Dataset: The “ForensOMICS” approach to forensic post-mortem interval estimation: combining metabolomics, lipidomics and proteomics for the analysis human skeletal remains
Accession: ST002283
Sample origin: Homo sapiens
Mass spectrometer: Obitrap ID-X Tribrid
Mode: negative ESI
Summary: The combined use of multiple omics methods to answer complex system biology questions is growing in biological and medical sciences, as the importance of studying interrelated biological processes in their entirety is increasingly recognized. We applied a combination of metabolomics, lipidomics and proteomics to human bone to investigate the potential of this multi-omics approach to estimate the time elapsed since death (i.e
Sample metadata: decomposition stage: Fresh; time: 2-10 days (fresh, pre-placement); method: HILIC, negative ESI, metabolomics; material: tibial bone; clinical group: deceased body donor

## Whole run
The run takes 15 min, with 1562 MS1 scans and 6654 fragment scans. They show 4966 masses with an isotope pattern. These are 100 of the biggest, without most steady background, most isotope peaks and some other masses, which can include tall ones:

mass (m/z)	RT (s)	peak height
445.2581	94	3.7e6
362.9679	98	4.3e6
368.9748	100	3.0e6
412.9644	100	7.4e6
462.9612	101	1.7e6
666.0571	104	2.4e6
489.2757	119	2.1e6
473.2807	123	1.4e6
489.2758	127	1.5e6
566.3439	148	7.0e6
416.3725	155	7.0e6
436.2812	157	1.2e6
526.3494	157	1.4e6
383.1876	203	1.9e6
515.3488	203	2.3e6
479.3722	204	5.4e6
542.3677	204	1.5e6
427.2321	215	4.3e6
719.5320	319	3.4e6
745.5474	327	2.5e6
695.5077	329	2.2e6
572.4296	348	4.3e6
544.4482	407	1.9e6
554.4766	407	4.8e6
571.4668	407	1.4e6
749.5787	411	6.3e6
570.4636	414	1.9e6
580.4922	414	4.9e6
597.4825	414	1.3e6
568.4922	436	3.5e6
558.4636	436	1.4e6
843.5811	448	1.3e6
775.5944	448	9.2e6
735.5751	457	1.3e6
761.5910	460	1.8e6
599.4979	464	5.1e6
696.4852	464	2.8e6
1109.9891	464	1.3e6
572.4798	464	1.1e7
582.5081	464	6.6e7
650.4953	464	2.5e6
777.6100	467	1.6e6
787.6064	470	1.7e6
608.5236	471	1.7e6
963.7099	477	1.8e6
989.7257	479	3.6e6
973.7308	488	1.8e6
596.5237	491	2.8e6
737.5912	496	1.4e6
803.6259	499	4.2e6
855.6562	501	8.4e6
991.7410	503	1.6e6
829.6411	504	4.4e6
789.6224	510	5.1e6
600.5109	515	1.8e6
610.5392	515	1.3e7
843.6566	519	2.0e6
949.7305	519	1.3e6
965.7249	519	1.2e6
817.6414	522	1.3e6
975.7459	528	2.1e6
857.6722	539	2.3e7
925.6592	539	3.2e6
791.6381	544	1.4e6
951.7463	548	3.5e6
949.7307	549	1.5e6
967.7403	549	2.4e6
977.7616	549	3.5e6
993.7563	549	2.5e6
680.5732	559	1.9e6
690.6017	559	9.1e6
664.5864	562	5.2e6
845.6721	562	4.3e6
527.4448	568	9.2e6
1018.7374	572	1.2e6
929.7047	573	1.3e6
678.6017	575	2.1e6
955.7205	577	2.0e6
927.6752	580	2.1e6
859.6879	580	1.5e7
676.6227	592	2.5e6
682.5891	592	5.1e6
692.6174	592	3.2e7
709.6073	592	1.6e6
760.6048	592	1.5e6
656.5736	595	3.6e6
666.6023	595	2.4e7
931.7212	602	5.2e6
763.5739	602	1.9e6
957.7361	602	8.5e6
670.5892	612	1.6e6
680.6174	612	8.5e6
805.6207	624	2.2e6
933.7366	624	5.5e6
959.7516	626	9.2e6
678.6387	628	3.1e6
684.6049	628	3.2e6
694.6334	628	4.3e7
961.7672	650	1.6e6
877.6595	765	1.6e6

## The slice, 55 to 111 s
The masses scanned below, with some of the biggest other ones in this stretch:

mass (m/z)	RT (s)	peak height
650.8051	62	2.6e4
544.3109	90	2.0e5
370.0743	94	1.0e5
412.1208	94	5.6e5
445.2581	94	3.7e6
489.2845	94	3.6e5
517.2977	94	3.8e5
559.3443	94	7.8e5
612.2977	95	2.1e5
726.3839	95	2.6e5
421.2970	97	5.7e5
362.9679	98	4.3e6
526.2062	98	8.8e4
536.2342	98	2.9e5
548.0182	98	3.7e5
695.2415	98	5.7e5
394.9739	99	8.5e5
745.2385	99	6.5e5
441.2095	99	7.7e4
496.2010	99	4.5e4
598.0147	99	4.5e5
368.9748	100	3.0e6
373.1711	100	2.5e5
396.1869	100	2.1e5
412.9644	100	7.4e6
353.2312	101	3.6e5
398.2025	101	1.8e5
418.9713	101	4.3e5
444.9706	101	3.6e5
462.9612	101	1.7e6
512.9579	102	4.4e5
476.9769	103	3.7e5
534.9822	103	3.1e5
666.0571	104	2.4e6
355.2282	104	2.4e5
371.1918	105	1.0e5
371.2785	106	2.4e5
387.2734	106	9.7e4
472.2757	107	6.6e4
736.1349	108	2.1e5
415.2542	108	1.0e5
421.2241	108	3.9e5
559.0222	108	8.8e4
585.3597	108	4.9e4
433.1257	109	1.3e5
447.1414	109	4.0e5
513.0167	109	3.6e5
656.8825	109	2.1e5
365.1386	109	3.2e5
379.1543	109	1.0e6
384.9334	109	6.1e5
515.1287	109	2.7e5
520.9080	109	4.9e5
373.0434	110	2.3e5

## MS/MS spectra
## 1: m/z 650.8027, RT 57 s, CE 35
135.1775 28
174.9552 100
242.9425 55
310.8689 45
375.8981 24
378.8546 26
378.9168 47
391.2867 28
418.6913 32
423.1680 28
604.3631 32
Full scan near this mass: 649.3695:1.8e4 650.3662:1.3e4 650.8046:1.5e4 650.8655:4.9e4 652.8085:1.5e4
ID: Reads as inorganic or metal-containing ion. The spectrum may be mixed.

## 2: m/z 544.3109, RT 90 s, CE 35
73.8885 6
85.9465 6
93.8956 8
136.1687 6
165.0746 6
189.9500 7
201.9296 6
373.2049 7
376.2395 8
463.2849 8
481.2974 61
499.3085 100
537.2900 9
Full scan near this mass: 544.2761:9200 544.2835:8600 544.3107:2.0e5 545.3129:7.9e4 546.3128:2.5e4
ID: Formula candidates: C27H46NO10-, score 0.60. Under C27H46NO10-: fragments: 463.2849 C23H43O9-, 373.2049 C15H33O10-, 165.0746 C6H13O5-. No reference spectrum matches.

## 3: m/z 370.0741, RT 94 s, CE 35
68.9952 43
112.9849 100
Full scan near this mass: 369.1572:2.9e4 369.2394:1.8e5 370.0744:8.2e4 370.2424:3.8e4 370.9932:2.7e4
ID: Reads as inorganic or metal-containing ion.

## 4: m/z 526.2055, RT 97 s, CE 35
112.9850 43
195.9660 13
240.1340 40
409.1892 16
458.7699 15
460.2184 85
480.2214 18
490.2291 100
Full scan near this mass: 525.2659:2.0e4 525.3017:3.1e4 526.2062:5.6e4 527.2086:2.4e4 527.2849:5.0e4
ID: Likely formula C23H33N5O7 ([M+Cl]-, ion C23H33ClN5O7-).
Annotated peaks: 195.9660 C4H3ClNO6- | 460.2184 C22H30N5O6- loss of CH3ClO | 490.2291 C23H32N5O7- loss of HCl

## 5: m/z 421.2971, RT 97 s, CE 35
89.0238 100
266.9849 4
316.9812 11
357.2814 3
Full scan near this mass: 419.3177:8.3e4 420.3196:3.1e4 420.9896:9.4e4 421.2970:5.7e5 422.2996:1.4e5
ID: Formula candidates: C25H41O5-, score 0.46; C22H45O5S-, score 0.08. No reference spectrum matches.

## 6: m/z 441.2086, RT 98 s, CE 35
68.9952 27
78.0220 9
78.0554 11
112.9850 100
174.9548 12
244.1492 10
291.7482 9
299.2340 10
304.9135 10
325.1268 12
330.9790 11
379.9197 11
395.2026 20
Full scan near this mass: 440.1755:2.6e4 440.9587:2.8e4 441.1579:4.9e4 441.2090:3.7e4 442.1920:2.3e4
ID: Formula: undetermined. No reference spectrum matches. The spectrum may be mixed.

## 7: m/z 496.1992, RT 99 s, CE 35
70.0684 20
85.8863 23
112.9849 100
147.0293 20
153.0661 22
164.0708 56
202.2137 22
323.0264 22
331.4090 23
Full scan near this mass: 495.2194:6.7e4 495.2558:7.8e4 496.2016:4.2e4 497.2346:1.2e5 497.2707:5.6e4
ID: Formula: undetermined. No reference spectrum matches. The spectrum may be mixed.

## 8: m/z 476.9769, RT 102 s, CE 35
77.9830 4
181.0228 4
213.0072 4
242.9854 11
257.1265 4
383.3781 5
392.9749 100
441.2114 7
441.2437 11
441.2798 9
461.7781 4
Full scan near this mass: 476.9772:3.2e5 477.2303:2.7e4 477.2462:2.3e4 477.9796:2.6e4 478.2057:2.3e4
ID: Reads as inorganic or metal-containing ion.

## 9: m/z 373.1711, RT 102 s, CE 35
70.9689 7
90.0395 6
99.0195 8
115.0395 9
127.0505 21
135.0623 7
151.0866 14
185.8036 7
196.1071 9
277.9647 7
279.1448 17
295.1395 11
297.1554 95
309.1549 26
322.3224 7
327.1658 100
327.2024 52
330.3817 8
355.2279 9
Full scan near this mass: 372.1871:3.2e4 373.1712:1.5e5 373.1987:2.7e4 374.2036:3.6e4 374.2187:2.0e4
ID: Tentative composition C15H25N4O7-.
Annotated peaks: 99.0195 C3H3N2O2- | 115.0395 C5H7O3- | 127.0505 C5H7N2O2- | 151.0866 C8H11N2O- | 196.1071 C9H14N3O2- | 295.1395 C13H19N4O4- loss of C2H6O3 | 297.1554 C13H21N4O4- loss of C2H4O3 | 309.1549 C14H21N4O4- loss of CH2O2 + H2O | 327.1658 C14H23N4O5- loss of CH2O2

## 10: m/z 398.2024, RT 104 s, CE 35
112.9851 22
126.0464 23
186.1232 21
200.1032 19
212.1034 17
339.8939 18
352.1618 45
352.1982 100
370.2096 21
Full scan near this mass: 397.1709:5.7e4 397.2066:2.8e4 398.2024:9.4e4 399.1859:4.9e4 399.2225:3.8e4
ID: Precursor loses CH2O2 to 352.1982, C2H6O to 352.1618. Formula: undetermined. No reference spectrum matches.

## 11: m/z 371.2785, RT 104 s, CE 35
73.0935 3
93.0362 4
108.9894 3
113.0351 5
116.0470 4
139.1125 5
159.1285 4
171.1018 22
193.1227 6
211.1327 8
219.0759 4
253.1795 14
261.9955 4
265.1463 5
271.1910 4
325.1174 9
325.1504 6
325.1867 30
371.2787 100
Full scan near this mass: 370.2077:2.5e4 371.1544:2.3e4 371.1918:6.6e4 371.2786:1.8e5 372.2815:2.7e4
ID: Likely formula C21H40O5 ([M-H]-, ion C21H39O5-).

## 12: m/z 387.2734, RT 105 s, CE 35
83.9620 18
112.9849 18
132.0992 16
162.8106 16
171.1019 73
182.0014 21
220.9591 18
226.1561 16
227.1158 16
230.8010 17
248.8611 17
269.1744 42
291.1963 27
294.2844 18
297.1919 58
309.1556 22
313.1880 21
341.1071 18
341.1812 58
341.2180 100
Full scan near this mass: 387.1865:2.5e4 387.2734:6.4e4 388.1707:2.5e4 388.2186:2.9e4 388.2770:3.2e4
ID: Tentative composition C21H39O6-. A better scan would help confirm this. Much of the strong signal is not assigned to this ion.

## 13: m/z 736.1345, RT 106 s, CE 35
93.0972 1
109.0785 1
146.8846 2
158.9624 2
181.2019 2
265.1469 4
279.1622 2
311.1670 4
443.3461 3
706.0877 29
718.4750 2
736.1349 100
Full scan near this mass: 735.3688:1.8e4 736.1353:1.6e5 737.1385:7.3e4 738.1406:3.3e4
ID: Formula candidates: C35H32NO13P2-, score 0.08. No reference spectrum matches.

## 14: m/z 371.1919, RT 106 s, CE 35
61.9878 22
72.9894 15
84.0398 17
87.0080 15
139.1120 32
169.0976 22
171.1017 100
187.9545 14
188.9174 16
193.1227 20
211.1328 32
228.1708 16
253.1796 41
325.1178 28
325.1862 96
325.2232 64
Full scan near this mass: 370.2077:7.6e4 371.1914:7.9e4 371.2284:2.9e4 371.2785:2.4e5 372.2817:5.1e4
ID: Tentative composition C16H27N4O6-. The spectrum may be mixed.
Annotated peaks: 87.0080 C3H3O3- | 139.1120 C9H15O- | 169.0976 C8H13N2O2- | 171.1017 C9H15O3- | 193.1227 C12H17O2- | 211.1328 C12H19O3- | 228.1708 C11H22N3O2- | 325.1862 C15H25N4O4- loss of CH2O2

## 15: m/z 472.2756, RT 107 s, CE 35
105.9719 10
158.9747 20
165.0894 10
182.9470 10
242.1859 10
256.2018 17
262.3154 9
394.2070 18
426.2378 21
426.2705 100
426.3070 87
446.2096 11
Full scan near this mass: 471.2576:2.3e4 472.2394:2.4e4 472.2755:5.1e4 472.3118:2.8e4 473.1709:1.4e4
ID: Tentative composition C21H38N5O7-. A better scan would help confirm this. The spectrum may be mixed.
Annotated peaks: 242.1859 C12H24N3O2- | 256.2018 C13H26N3O2- | 394.2070 C18H28N5O5- | 426.2378 C19H32N5O6- loss of C2H6O | 426.2705 C20H36N5O5- loss of CH2O2

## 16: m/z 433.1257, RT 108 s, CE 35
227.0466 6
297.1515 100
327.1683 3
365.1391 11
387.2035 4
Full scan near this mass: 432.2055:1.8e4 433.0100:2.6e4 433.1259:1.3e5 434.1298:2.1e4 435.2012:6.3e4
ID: Formula candidates: C17H25N2O9S-, score 0.08. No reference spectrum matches.

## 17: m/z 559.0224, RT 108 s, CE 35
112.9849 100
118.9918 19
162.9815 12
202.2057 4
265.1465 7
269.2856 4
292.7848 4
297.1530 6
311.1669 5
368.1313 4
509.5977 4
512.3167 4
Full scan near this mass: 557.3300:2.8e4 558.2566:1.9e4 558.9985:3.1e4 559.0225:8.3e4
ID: Reads as inorganic or metal-containing ion.

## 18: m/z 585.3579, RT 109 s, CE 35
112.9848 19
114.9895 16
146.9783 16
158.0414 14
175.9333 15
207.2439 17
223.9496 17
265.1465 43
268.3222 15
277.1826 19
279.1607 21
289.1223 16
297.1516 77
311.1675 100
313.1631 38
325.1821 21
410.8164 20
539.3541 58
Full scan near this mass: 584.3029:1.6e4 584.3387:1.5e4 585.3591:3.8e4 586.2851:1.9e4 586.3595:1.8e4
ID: Tentative composition C31H53O10-. This ion alone may not settle the call.
Annotated peaks: 279.1607 C16H23O4- | 289.1223 C20H17O2- | 297.1516 C12H25O8- | 311.1675 C13H27O8- | 313.1631 C16H25O6- | 539.3541 C30H51O8- loss of CH2O2

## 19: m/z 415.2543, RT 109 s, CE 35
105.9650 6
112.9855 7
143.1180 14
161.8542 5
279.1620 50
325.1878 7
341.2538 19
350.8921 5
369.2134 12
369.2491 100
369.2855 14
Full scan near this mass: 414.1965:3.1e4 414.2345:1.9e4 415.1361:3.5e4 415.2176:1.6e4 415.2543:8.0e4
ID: Precursor loses CH2O2 to 369.2491, C2H6O to 369.2134, C2H2O3 to 341.2538. Formula: undetermined. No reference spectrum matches.

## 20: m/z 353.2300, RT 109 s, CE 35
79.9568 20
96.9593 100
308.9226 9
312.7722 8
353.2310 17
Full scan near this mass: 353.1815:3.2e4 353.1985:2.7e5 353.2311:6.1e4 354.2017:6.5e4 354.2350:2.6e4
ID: Composition C20H33O5-; not identified further. A better scan would help confirm this. The spectrum may be mixed.

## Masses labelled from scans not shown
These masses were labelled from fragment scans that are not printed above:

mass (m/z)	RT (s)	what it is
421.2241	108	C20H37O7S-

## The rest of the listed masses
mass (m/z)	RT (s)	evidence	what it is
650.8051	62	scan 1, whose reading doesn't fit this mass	unknown
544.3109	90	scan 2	unknown
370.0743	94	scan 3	probably an inorganic or metal-containing ion
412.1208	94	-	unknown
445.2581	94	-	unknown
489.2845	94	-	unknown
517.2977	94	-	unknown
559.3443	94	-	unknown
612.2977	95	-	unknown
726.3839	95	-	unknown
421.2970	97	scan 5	unknown
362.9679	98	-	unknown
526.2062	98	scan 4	probably C23H33N5O7 [M+Cl]-
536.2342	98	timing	probably [M+HCOO]- of the molecule that gives 526.2062 (C23H33N5O7)
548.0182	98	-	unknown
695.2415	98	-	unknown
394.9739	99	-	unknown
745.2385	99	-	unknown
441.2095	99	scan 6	unknown
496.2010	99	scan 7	unknown
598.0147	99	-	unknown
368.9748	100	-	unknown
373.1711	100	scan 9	tentatively C15H25N4O7-
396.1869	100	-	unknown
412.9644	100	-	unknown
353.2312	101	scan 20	probably C20H33O5- (the spectrum may be mixed)
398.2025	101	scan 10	unknown
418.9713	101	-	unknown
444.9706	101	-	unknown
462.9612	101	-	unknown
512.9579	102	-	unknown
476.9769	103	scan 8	probably an inorganic or metal-containing ion
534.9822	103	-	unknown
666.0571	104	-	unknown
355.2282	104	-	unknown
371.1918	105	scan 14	tentatively C16H27N4O6- (the spectrum may be mixed)
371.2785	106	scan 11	probably C21H40O5 [M-H]-
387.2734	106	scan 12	tentatively C21H39O6- (the spectrum may be mixed)
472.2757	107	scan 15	tentatively C21H38N5O7- (the spectrum may be mixed)
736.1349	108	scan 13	unknown
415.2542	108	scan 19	unknown
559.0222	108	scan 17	probably an inorganic or metal-containing ion
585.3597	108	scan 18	tentatively C31H53O10-
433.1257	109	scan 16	unknown
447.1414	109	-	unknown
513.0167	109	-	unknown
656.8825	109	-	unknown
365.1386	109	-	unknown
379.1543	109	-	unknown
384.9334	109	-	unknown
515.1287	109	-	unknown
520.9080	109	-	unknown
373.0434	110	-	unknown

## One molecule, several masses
- At 98 s, 2 masses probably come from one molecule, C23H33N5O7: 526.2062 [M+Cl]- and 536.2342 [M+HCOO]-.